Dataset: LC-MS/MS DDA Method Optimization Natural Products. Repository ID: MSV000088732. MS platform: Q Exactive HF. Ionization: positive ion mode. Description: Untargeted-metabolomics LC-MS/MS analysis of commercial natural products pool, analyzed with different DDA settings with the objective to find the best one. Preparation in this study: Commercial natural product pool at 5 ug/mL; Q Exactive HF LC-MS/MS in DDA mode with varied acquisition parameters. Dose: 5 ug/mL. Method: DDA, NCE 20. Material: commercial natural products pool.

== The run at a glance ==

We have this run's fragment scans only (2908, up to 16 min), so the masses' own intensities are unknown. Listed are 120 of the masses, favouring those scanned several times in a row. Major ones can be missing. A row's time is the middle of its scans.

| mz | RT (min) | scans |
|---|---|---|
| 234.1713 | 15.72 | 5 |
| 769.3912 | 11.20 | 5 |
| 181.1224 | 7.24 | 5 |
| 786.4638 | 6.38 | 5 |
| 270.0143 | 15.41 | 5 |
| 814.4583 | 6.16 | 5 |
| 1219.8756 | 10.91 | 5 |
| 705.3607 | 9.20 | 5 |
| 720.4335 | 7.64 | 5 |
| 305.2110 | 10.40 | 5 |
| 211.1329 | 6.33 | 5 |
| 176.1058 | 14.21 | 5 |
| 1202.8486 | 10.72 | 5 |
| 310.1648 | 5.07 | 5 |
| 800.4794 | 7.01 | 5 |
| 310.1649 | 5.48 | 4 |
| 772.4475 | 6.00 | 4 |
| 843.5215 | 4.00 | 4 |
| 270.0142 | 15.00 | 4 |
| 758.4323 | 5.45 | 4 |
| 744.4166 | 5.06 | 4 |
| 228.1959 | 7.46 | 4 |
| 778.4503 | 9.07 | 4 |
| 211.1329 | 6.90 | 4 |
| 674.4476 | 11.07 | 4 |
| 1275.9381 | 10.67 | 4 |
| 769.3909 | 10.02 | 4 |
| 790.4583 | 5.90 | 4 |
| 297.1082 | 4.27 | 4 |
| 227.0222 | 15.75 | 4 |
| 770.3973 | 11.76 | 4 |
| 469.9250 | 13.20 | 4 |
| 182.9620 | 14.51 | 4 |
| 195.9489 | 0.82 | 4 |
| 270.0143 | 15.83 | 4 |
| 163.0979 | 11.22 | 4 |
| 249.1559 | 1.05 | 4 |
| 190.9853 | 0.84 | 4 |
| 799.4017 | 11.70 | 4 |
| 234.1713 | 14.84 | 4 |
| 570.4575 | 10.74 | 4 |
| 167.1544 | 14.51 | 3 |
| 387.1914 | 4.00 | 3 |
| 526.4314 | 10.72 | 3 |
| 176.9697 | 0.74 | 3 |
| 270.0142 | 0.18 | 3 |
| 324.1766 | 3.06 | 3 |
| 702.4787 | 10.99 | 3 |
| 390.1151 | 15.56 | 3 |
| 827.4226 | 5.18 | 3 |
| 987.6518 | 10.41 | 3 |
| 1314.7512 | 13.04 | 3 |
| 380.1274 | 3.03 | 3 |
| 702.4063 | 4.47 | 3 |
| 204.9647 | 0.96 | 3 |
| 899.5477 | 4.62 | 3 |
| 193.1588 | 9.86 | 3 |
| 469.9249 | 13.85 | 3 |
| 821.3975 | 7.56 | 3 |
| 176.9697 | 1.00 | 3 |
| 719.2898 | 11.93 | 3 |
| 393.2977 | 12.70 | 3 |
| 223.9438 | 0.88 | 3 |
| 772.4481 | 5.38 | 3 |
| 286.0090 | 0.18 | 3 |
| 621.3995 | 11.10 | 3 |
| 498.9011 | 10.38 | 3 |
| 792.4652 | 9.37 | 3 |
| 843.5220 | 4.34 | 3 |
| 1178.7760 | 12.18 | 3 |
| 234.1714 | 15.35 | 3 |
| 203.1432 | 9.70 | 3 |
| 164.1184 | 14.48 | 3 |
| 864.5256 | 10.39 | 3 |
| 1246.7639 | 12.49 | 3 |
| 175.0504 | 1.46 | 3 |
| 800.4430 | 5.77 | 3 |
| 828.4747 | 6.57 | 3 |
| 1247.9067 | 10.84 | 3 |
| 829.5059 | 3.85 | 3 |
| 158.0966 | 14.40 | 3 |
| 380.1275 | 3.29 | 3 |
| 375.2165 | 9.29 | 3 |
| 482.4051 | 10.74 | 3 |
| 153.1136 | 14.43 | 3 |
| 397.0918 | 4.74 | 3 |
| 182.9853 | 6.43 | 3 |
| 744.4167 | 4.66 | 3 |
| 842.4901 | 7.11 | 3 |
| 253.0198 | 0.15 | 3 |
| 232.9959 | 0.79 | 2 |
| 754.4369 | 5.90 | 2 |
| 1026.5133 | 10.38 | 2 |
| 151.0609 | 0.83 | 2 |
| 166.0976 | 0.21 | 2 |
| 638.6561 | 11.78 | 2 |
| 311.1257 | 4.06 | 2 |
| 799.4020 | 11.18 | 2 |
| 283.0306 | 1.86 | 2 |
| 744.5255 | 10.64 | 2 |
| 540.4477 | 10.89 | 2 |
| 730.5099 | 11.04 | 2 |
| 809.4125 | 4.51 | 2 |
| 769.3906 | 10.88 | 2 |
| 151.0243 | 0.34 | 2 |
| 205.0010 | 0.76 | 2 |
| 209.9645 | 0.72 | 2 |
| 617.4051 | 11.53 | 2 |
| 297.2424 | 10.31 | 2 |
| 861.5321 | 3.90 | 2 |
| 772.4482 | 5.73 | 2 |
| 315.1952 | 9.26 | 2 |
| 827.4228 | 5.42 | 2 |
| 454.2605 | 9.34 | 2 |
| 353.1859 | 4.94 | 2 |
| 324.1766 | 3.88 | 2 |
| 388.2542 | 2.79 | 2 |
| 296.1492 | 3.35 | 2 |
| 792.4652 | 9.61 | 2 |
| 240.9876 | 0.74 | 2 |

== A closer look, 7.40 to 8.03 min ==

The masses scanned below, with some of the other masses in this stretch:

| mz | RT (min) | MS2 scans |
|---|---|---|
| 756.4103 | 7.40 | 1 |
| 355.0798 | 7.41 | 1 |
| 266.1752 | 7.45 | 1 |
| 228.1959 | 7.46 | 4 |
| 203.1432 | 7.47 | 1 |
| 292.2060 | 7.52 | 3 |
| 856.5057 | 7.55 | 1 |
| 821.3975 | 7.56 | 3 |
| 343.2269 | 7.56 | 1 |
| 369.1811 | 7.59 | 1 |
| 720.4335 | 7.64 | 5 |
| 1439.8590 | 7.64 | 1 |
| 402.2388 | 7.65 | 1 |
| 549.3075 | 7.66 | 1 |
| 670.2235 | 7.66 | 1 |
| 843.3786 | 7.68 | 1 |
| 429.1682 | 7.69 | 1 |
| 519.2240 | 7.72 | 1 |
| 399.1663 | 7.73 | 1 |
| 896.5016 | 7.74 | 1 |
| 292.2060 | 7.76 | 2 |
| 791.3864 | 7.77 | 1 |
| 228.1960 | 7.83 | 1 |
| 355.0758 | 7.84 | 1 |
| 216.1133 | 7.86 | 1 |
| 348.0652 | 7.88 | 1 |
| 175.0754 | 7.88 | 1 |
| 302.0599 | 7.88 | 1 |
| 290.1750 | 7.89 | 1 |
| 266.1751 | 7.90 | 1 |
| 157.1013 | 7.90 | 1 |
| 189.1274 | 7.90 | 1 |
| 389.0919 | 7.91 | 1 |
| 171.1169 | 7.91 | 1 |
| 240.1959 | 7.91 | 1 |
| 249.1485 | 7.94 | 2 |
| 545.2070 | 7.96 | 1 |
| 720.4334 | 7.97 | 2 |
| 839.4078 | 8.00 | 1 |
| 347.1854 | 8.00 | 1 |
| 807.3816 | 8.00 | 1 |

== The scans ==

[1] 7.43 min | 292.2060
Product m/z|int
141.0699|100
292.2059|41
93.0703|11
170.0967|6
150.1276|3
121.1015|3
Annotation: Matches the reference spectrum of Terbinafine. Formula C21H25N, ion [M+H]+, structure CN(CC=CC#CC(C)(C)C)Cc1cccc2ccccc12. Belongs to Benzenoids > Naphthalenes.

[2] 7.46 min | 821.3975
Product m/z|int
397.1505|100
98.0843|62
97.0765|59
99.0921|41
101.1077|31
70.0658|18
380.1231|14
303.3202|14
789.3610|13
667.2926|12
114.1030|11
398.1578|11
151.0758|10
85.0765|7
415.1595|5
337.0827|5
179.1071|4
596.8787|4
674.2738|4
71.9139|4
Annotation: Ion C43H57N4O12+, likely [M+H]+ of C43H56N4O12; structure open. Likely class: Naphthofurans.
Chance of each structure for C43H56N4O12 [M+H]+:
  0.51 COC1C=COC2(C)Oc3c(C)c(O)c4c(c3C2=O)C(=O)C(C=NN2CCN(C)CC2)=C(NC(=O)C(C)=CC=CC(C)C(O)C(C)C(O)C(C)C(OC(C)=O)C1C)C4=O
  0.04 COC1C=COC2(C)OC3C#CC(=O)c4c(O)c(c(C=NN5CCN(C)CC5)c(O)c4C3=C2O)NC(=O)C(C)=CC=CC(C)C(O)C(C)C(O)C(C)C(OC(C)=O)C1C
  0.03 COC1C=COC2(C)Oc3c(C)c(O)c4c(O)c(c(C=NN=CN5CCCC5)c(O)c4c3C2=O)NC(=O)C(C)=CC=CC(C)C(O)C(C)C(O)C(C)C(OC(C)=O)C1C
  0.42 something else

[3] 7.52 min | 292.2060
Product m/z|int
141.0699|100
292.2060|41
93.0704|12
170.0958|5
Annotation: Ion formula C21H26N+; adduct and structure open. Likely class: Naphthalenes.

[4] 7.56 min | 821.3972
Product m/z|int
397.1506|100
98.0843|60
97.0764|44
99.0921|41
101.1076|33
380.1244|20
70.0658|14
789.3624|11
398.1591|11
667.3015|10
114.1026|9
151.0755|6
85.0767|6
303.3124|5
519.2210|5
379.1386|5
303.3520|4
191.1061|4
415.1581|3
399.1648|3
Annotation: Fragment formulas: 380.1244 C20H18N3O5+, 114.1026 C5H12N3+, 101.1076 C5H13N2+, 99.0921 C5H11N2+, 97.0764 C5H9N2+, 70.0658 C4H8N+. Ion C43H57N4O12+, likely [M+H]+ of C43H56N4O12; structure open. Likely class: Naphthofurans.
Chance of each structure for C43H56N4O12 [M+H]+:
  0.51 COC1C=COC2(C)Oc3c(C)c(O)c4c(c3C2=O)C(=O)C(C=NN2CCN(C)CC2)=C(NC(=O)C(C)=CC=CC(C)C(O)C(C)C(O)C(C)C(OC(C)=O)C1C)C4=O
  0.04 COC1C=COC2(C)OC3C#CC(=O)c4c(O)c(c(C=NN5CCN(C)CC5)c(O)c4C3=C2O)NC(=O)C(C)=CC=CC(C)C(O)C(C)C(O)C(C)C(OC(C)=O)C1C
  0.03 COC1C=COC2(C)Oc3c(C)c(O)c4c(O)c(c(C=NN=CN5CCCC5)c(O)c4c3C2=O)NC(=O)C(C)=CC=CC(C)C(O)C(C)C(O)C(C)C(OC(C)=O)C1C
  0.42 something else

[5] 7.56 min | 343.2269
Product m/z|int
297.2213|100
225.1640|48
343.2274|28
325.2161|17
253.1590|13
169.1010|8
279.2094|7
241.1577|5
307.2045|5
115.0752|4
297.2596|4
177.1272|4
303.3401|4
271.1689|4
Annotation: Ion formula C22H31O3+; adduct and structure open.

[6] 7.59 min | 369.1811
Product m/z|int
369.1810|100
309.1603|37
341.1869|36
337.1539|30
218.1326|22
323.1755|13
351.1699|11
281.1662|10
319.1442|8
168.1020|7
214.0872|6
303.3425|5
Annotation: Ion C21H25N2O4+, likely [M+H]+ of C21H24N2O4; structure open.

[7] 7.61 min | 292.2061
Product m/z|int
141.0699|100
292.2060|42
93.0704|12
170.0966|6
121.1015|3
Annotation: Ion formula C21H26N+; adduct and structure open. Likely class: Naphthalenes.

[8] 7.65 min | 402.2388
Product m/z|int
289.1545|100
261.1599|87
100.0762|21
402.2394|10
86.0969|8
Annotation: Ion formula C22H32N3O4+; adduct and structure open. Possibly formed in the source.

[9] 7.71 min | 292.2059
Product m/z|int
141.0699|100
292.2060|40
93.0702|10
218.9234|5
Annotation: Assigned product ions: 141.0699 C11H9+, 93.0702 C7H9+. Ion formula C21H26N+; adduct and structure open. Likely class: Naphthalenes.

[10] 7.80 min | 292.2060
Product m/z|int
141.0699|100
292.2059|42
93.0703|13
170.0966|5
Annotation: Neutral formula C21H25N ([M+H]+); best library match Terbinafine, SMILES CN(CC=CC#CC(C)(C)C)Cc1cccc2ccccc12. Belongs to Benzenoids > Naphthalenes.

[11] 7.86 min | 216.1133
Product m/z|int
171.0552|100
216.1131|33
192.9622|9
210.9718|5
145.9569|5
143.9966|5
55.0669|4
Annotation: Ion C12H14N3O+, likely [M+H]+ of C12H13N3O; structure open. This scan alone may not settle the call.

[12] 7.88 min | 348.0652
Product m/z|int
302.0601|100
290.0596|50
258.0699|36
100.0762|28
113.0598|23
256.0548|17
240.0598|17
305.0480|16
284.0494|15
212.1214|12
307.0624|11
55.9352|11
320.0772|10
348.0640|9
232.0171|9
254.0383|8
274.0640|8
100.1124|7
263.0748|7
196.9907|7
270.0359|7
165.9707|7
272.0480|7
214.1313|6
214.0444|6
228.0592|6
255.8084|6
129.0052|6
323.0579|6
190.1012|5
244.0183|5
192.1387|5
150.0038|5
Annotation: Tentative composition C15H14N3O5S+.

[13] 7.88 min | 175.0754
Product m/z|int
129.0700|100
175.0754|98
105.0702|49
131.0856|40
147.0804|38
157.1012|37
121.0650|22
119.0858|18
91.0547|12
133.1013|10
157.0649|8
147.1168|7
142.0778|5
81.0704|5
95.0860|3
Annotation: Ion formula C11H11O2+; adduct and structure open.

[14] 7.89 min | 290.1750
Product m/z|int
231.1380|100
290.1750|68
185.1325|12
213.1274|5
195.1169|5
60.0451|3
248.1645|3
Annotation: Assigned product ions: 231.1380 C15H19O2+, 185.1325 C14H17+. Ion formula C17H24NO3+; adduct and structure open.

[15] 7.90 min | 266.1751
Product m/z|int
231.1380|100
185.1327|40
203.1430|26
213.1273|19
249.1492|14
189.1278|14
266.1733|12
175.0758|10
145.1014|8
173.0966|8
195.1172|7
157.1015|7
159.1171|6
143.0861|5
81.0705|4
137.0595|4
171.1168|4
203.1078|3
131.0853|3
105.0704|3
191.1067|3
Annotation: Ion C15H24NO3+, likely [M+NH4]+ of C15H20O3; structure open. Likely class: Prenol lipids.
Chance of each structure for C15H20O3 [M+NH4]+:
  0.25 parthenolide, C=C1C(=O)OC2C1CCC(C)=CCCC1(C)OC21
  0.04 C=C1C(=O)OC2CC(C)C(CCC(C)=O)=CCC12
  0.71 something else

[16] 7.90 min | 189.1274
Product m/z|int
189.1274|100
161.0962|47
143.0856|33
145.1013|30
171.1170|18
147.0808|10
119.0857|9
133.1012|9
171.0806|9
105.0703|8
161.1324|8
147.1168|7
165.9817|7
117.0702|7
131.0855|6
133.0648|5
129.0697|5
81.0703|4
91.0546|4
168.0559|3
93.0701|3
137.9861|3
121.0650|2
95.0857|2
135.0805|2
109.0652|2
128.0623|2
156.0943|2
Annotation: Peaks explained: 171.1170 C13H15+, 161.0962 C11H13O+, 147.0808 C10H11O+, 145.1013 C11H13+, 143.0856 C11H11+, 119.0857 C9H11+. Ion formula C13H17O+; adduct and structure open.

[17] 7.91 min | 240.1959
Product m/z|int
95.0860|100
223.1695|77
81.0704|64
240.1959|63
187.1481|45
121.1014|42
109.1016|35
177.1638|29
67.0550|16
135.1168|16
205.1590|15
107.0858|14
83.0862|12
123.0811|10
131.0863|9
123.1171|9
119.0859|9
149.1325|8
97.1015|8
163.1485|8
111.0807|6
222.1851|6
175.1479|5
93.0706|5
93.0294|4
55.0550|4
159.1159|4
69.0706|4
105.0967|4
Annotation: Fragment formulas: 223.1695 C14H23O2+, 95.0860 C7H11+, 81.0704 C6H9+. Ion formula C14H26NO2+; adduct and structure open.

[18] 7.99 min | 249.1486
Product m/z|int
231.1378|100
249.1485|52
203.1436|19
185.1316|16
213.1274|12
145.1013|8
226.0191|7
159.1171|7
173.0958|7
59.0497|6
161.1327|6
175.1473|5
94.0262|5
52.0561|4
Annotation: Comes out with scan 15, and the two masses fit one molecule, C15H20O3, as [M+NH4]+ there and [M+H]+ here. That would make the ion C15H21O3+.

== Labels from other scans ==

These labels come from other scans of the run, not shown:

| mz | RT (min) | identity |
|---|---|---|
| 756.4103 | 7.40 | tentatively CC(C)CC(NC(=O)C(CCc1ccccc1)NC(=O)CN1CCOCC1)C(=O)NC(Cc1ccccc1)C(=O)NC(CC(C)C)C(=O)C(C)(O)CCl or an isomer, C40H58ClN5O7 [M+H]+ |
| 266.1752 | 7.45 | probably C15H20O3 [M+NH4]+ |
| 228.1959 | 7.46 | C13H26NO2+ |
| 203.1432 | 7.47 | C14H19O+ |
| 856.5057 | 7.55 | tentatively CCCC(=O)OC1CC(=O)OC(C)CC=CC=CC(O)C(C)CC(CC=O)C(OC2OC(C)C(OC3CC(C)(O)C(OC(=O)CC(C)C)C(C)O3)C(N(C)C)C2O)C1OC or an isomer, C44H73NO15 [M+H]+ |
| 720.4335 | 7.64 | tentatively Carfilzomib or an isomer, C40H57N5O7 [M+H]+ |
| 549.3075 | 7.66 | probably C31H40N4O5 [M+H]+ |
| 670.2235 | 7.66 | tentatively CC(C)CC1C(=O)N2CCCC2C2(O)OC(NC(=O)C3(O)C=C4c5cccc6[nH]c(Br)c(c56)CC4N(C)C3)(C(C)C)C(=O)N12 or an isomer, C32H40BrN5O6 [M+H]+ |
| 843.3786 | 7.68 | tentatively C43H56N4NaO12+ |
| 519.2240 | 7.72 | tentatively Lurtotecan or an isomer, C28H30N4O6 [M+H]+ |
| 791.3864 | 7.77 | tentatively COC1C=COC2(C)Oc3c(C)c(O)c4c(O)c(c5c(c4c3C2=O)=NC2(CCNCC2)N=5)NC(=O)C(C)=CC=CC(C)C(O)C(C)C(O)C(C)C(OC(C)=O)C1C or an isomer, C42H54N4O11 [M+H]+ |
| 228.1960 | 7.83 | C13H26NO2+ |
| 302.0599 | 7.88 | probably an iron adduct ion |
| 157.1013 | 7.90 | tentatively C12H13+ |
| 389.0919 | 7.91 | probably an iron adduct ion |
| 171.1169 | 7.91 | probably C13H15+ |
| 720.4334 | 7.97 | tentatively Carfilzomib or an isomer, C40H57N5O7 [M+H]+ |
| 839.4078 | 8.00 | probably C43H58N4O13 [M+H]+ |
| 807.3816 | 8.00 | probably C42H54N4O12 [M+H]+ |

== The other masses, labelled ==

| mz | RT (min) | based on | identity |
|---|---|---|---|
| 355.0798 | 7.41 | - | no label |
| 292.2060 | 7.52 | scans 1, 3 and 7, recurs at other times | putatively Terbinafine, C21H25N [M+H]+ (perhaps background, or a peak's tail) |
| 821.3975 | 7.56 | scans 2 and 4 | probably C43H56N4O12 [M+H]+ |
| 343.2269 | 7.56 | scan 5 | C22H31O3+ |
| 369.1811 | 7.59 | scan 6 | probably C21H24N2O4 [M+H]+ |
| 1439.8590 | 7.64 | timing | probably [2M+H]+ of the molecule that gives 720.4335 (tentatively Carfilzomib or an isomer) |
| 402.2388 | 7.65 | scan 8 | probably C22H32N3O4+ |
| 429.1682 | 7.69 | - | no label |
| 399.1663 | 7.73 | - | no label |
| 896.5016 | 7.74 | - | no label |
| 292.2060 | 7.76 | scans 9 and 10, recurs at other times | putatively Terbinafine, C21H25N [M+H]+ (perhaps background, or a peak's tail) |
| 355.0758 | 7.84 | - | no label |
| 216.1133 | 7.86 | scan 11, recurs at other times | probably C12H13N3O [M+H]+ (perhaps background, or a peak's tail) |
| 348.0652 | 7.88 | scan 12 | tentatively C15H14N3O5S+ |
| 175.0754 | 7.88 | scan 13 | C11H11O2+ |
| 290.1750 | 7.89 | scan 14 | C17H24NO3+ |
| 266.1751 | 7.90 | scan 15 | probably C15H20O3 [M+NH4]+ |
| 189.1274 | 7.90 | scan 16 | C13H17O+ |
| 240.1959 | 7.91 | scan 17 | C14H26NO2+ |
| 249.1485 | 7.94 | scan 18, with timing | probably [M+H]+ of the molecule that gives 266.1751 (C15H20O3) |
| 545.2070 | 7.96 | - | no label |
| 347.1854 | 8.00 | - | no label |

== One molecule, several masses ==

- At 7.64 min, 2 masses probably come from one molecule, tentatively Carfilzomib or an isomer (C40H57N5O7): 720.4335 [M+H]+ and 1439.8590 [2M+H]+.
- At 7.90 min, 2 masses probably come from one molecule, C15H20O3: 266.1751 [M+NH4]+ and 249.1485 [M+H]+.